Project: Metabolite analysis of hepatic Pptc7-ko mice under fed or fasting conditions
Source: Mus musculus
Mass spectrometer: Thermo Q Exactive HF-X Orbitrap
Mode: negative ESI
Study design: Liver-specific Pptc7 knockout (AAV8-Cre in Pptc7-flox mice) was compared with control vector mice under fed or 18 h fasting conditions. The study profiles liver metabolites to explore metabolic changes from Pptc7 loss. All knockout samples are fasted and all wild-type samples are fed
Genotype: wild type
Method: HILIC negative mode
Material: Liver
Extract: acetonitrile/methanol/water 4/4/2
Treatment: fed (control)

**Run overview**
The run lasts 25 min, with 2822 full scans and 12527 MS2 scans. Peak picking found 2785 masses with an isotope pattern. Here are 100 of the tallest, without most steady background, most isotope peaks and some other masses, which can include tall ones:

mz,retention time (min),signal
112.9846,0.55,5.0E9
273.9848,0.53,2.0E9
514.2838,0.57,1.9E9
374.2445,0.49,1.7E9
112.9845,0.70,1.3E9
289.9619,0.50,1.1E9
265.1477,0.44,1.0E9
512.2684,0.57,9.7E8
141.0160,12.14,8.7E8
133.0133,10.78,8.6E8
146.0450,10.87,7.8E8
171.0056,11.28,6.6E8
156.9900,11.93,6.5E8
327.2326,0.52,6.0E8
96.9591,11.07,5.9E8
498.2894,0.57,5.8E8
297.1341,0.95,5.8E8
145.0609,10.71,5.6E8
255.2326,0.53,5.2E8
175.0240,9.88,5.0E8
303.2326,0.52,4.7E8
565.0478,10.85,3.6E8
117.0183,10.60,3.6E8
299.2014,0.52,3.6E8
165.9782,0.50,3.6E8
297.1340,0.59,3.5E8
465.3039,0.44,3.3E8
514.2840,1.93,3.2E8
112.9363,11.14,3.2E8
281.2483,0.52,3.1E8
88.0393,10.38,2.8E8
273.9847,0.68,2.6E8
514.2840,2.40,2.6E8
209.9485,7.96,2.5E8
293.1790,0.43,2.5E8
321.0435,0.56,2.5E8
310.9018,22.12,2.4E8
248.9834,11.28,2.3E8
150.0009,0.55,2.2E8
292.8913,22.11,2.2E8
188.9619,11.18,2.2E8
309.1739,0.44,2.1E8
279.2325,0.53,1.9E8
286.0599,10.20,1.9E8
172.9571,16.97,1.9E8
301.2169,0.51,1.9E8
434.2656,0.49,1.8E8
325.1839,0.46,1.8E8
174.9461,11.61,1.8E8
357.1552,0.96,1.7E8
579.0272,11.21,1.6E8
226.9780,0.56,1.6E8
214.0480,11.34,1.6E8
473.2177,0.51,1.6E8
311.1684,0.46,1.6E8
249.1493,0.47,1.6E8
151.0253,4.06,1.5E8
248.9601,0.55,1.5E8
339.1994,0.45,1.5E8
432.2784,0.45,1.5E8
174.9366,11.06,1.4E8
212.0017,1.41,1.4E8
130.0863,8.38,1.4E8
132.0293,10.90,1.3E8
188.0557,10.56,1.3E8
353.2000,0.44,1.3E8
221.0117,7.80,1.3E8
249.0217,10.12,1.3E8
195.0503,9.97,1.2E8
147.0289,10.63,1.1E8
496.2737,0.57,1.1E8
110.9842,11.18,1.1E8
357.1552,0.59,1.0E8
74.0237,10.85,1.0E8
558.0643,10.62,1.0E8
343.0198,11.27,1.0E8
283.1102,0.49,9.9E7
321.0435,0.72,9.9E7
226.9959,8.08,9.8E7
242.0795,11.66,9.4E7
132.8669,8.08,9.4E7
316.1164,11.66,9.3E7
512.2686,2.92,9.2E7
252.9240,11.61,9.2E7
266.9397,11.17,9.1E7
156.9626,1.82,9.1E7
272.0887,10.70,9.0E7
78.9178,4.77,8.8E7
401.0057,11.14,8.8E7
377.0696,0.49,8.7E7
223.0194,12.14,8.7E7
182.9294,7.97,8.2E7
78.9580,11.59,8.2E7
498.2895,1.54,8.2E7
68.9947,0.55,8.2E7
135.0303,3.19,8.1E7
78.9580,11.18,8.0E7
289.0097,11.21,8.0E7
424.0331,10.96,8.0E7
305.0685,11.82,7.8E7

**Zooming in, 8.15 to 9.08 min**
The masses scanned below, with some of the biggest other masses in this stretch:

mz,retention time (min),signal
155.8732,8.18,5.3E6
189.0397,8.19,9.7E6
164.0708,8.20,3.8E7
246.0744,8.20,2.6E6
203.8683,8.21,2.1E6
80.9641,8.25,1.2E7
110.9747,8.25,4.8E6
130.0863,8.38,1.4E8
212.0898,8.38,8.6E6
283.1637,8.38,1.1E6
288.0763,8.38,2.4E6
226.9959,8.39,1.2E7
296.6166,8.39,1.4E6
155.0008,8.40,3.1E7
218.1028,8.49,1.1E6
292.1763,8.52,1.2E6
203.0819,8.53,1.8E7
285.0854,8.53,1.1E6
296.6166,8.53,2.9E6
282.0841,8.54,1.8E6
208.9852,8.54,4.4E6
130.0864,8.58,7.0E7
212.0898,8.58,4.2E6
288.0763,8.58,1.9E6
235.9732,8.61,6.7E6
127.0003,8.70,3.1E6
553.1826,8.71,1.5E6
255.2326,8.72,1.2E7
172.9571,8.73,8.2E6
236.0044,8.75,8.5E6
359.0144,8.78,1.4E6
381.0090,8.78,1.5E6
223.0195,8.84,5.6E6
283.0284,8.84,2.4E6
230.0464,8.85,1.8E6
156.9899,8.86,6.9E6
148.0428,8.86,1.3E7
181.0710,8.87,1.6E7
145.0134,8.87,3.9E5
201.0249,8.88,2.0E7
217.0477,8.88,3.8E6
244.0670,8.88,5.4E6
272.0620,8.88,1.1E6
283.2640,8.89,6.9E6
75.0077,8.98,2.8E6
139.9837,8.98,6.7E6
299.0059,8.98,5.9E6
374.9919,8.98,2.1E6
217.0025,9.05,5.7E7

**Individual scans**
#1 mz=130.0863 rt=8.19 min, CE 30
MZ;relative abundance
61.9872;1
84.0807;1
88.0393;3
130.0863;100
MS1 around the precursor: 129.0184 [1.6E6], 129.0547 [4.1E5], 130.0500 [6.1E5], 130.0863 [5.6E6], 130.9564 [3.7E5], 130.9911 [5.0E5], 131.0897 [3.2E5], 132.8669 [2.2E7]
Composition C6H12NO2-; not identified further. (p = 1.00).
Peaks:
  m/z 84.0807 C5H10N- (loss of CH2O2)
  m/z 88.0393 C3H6NO2- (loss of C3H6)
  m/z 130.0863 C6H12NO2- precursor

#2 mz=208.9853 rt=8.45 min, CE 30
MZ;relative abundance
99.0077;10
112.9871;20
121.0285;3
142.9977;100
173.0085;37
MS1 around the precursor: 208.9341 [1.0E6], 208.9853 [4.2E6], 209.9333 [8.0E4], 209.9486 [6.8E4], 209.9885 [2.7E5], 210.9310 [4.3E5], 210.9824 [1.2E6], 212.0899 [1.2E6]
Composition C6H6ClO6-; not identified further. (p = 1.00).
Peaks:
  m/z 99.0077 C4H3O3-
  m/z 112.9871 C4HO4- (loss of C2H5ClO2)
  m/z 142.9977 C5H3O5- (loss of CH3ClO)
  m/z 173.0085 C6H5O6- (loss of HCl)

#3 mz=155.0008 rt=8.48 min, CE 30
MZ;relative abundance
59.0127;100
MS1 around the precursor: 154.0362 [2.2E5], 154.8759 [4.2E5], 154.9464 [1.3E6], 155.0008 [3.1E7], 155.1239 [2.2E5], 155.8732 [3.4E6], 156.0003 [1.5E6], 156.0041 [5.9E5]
Candidate ion formulas, none certain: C3H7O5S- 0.61. Top candidate: [M-H]- of C3H8O5S. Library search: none.

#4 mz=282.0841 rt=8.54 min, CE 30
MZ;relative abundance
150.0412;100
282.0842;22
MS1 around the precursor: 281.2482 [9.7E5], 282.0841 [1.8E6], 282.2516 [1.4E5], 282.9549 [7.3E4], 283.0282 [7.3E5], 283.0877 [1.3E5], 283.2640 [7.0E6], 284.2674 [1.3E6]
Composition C10H12N5O5-; not identified further. (p = 0.98).
Peaks:
  m/z 150.0412 C5H4N5O-
  m/z 282.0842 C10H12N5O5- precursor
Candidates for C10H13N5O5 [M-H]-, with the chance of each:
  11% Guanosine, Nc1nc2c(ncn2C2OC(CO)C(O)C2O)c(=O)[nH]1
  5% Crotonoside, Nc1nc(O)nc2c1ncn2C1OC(CO)C(O)C1O
  84% other

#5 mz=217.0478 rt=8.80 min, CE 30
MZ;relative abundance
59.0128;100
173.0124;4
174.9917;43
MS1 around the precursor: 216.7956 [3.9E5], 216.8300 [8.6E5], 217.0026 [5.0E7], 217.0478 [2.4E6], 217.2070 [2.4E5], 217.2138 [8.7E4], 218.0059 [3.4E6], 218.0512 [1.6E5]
[M+Cl]- of C6H14O6; probably Mannitol, OCC(O)C(O)C(O)C(O)CO or a near isomer. (p = 0.78) The spectrum may be mixed.
Peaks:
  m/z 59.0128 C2H3O2-
Candidates for C6H14O6 [M+Cl]-, with the chance of each:
  22% Mannitol, OCC(O)C(O)C(O)C(O)CO
  78% other

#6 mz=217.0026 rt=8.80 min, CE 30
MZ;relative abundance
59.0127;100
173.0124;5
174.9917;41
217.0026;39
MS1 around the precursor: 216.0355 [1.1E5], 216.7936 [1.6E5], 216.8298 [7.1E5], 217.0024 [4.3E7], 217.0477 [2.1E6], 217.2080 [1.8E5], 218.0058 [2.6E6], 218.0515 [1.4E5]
Precursor loses C2H2O to 174.9917. Candidate ion formulas, none certain: C4H11O6P2- 0.46; C5H5N4O4S- 0.23. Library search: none.

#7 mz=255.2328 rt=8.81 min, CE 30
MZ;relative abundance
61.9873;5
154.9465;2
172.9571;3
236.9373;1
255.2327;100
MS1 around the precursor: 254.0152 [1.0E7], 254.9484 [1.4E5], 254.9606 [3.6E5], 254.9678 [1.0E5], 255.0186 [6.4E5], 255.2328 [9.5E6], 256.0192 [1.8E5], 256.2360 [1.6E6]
Ion formula probably C16H31O2-.

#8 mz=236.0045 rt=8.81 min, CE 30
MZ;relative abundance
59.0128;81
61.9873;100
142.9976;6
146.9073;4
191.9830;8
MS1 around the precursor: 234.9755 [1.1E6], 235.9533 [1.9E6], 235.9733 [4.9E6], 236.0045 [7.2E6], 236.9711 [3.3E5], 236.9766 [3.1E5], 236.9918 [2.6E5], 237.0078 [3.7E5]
Candidate ion formulas, none certain: C6H6NO9- 0.59; C7H10NO4S2- 0.40. If C6H6NO9-: fragment formulas: 142.9976 C5H3O5-, 59.0128 C2H3O2-. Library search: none.

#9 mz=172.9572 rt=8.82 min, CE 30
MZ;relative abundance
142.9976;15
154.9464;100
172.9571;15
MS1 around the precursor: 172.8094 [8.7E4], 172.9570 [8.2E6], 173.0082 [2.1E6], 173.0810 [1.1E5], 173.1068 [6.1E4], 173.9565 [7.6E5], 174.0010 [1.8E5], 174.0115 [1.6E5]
Likely inorganic or metal-containing ion. (p = 0.80)

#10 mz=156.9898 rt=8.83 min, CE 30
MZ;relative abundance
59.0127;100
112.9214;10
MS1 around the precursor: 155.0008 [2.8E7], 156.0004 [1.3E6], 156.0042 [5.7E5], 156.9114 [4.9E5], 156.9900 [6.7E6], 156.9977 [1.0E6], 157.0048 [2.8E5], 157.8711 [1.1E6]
Precursor loses H3PO4 to 59.0127. No formula scored well. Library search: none.

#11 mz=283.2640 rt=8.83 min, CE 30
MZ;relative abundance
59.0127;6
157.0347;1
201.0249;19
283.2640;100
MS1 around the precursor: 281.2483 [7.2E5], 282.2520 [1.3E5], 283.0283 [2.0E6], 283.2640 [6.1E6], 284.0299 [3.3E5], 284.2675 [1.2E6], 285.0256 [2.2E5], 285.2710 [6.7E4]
Ion formula probably C18H35O2-.

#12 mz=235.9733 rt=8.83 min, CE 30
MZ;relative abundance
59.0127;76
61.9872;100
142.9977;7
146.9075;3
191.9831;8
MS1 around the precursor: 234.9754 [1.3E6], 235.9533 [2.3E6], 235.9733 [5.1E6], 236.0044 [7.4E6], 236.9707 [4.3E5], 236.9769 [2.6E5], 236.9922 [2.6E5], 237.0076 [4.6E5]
Probably not a sample metabolite as such: salt cluster ion, C4H8NO6PK-. (p = 0.97) The spectrum may be mixed.

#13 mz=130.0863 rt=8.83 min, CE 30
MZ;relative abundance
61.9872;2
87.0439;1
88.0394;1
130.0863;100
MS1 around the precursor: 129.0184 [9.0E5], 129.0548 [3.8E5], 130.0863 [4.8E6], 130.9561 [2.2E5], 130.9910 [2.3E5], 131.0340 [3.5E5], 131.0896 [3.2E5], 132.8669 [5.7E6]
Ion formula probably C6H12NO2-.

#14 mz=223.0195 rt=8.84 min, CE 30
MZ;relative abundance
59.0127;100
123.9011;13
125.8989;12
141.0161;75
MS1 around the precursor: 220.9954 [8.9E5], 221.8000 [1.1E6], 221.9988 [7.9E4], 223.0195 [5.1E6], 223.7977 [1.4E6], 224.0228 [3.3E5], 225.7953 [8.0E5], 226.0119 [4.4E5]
Probably not a sample metabolite as such: salt cluster ion, C6H9O6Na2-. (p = 0.97)

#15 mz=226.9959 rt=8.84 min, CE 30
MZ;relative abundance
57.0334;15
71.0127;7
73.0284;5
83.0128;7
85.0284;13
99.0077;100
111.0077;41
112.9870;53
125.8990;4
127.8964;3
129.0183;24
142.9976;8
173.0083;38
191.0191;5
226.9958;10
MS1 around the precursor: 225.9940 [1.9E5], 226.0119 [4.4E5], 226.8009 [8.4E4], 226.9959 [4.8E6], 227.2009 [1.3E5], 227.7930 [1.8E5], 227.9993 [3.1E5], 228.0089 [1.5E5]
C6H8ClO7-; most likely C6H9ClO7 as [M-H]-. No structure assigned. (p = 0.81).
Peaks:
  m/z 57.0334 C3H5O-
  m/z 71.0127 C3H3O2-
  m/z 73.0284 C3H5O2-
  m/z 83.0128 C4H3O2-
  m/z 85.0284 C4H5O2-
  m/z 99.0077 C4H3O3-
  m/z 111.0077 C5H3O3-
  m/z 112.9870 C4HO4-
  m/z 129.0183 C5H5O4- (loss of CH3ClO3)
  m/z 142.9976 C5H3O5-
  m/z 173.0083 C6H5O6-
  m/z 191.0191 C6H7O7- (loss of HCl)
  m/z 226.9958 C6H8ClO7- precursor
Candidates, with the chance of each:
  8% O=C1OC(C(O)CO)C2(O)OC12O as [M+Cl]-
  7% 5-[(1S)-1,2-dihydroxyethyl]-4-hydroperoxyoxolane-2,3-dione, O=C1OC(C(O)CO)C(OO)C1=O as [M+Cl]-
  6% 5-[(1S)-1,2-dihydroxyethyl]-3,3-dihydroxyoxolane-2,4-dione, O=C1OC(C(O)CO)C(=O)C1(O)O as [M+Cl]-
  4% O=C(O)C(O)C(O)C(Cl)C(O)C(=O)O as [M-H]- (in silico)
  75% other

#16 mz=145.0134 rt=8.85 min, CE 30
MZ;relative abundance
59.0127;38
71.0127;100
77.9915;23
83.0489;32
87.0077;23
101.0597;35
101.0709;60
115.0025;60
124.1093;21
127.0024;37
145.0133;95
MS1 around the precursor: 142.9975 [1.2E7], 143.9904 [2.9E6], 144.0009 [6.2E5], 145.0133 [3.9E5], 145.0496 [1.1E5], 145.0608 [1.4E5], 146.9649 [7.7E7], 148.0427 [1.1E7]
Precursor loses H2O to 127.0024, CH2O to 115.0025, C2H2O3 to 71.0127, C3H2O3 to 59.0127. No formula scored well. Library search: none. The spectrum may be mixed.

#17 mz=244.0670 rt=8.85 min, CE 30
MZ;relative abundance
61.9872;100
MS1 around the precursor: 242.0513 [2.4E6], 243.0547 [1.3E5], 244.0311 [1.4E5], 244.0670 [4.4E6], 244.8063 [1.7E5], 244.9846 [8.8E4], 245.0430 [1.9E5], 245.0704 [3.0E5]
Comes out with scan 5, and together they fit one molecule, C6H14O6, as [M+Cl]- there and [M+NO3]- here. Without that clue: Candidate ion formulas, none certain: C6H14NO9- 0.60. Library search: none.

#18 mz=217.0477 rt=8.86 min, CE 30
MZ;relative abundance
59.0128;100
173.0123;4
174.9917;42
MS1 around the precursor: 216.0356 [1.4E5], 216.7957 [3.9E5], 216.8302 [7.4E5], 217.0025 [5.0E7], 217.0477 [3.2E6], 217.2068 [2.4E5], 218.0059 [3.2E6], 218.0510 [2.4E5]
[M+Cl]- of C6H14O6; probably Mannitol, OCC(O)C(O)C(O)C(O)CO or a near isomer. (p = 0.78) The spectrum may be mixed.
Peaks:
  m/z 59.0128 C2H3O2-
Candidates for C6H14O6 [M+Cl]-, with the chance of each:
  22% Mannitol, OCC(O)C(O)C(O)C(O)CO
  78% other

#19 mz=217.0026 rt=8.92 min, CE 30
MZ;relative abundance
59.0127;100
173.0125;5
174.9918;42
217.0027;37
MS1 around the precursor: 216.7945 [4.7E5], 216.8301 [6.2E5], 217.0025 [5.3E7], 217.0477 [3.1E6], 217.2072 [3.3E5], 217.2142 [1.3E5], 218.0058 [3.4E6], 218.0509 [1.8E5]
Precursor loses C2H2O to 174.9918. Candidate ion formulas, none certain: C4H11O6P2- 0.46; C5H5N4O4S- 0.23. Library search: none.

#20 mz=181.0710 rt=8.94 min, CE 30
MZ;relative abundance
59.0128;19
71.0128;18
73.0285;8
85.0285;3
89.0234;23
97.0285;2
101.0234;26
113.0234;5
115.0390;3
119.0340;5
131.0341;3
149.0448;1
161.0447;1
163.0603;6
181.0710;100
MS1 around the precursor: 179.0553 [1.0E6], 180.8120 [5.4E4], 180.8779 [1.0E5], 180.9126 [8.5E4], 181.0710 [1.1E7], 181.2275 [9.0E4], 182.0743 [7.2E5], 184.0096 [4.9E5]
Appears at about the same time as scan 5, and together they fit one molecule, C6H14O6, as [M+Cl]- there and [M-H]- here. Level 3: C6H14O6 | [M-H]- | Mannitol or isomer | OCC(O)C(O)C(O)C(O)CO.
Peaks:
  m/z 59.0128 C2H3O2-
  m/z 71.0128 C3H3O2-
  m/z 73.0285 C3H5O2-
  m/z 85.0285 C4H5O2-
  m/z 89.0234 C3H5O3- (loss of C3H8O3)
  m/z 97.0285 C5H5O2-
  m/z 101.0234 C4H5O3-
  m/z 113.0234 C5H5O3-
  m/z 115.0390 C5H7O3-
  m/z 119.0340 C4H7O4- (loss of C2H6O2)
  m/z 131.0341 C5H7O4-
  m/z 149.0448 C5H9O5- (loss of CH4O)
  m/z 163.0603 C6H11O5- (loss of H2O)
  m/z 181.0710 C6H13O6- precursor

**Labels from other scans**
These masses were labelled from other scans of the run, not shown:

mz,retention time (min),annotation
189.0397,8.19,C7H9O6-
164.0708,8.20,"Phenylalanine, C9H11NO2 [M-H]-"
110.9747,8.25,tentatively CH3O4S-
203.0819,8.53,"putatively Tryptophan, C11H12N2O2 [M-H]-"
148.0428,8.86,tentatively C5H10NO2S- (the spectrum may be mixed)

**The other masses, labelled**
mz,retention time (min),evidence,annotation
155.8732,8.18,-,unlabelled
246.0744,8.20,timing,probably [M-H+CH3COONa]- of the molecule that gives 164.0708 (Phenylalanine)
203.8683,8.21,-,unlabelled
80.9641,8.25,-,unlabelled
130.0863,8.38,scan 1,C6H12NO2-
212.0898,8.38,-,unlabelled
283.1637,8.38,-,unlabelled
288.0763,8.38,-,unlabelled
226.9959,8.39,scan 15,probably C6H9ClO7 [M-H]-
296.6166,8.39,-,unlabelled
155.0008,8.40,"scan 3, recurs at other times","unlabelled (perhaps background, or a peak's tail)"
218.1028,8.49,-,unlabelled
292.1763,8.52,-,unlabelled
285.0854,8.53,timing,probably [M-H+CH3COONa]- of the molecule that gives 203.0819 (putatively Tryptophan)
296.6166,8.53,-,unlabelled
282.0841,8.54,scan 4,C10H12N5O5-
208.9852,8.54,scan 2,C6H6ClO6-
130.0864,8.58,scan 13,tentatively C6H12NO2-
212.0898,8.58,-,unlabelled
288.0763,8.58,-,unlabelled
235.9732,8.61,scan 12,probably a salt cluster ion
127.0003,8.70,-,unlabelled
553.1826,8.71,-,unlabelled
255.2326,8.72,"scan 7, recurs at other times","tentatively C16H31O2- (perhaps background, or a peak's tail)"
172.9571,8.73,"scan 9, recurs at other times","probably an inorganic or metal-containing ion (perhaps background, or a peak's tail)"
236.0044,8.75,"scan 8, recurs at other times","unlabelled (perhaps background, or a peak's tail)"
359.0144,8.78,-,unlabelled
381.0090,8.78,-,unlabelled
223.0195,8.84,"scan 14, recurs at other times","probably a salt cluster ion (perhaps background, or a peak's tail)"
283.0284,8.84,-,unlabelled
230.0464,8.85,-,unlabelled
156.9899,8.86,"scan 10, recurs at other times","unlabelled (perhaps background, or a peak's tail)"
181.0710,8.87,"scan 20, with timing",probably [M-H]- of the molecule that gives 217.0477 (likely Mannitol or an isomer)
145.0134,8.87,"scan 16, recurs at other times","unlabelled (perhaps background, or a peak's tail)"
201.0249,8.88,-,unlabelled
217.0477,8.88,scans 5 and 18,"likely Mannitol or an isomer, C6H14O6 [M+Cl]- (the spectrum may be mixed)"
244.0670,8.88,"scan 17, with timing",probably [M+NO3]- of the molecule that gives 217.0477 (likely Mannitol or an isomer)
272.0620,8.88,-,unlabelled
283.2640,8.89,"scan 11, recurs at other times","tentatively C18H35O2- (perhaps background, or a peak's tail)"
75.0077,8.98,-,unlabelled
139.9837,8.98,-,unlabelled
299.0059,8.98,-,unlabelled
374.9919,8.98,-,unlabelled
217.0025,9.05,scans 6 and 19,unlabelled

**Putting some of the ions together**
- At 8.20 min, 2 masses probably come from one molecule, Phenylalanine (C9H11NO2): 164.0708 [M-H]- and 246.0744 [M-H+CH3COONa]-.
- At 8.53 min, 2 masses probably come from one molecule, putatively Tryptophan (C11H12N2O2): 203.0819 [M-H]- and 285.0854 [M-H+CH3COONa]-.
- At 8.88 min, 3 masses probably come from one molecule, likely Mannitol or an isomer (C6H14O6): 217.0477 [M+Cl]-, 181.0710 [M-H]- and 244.0670 [M+NO3]-.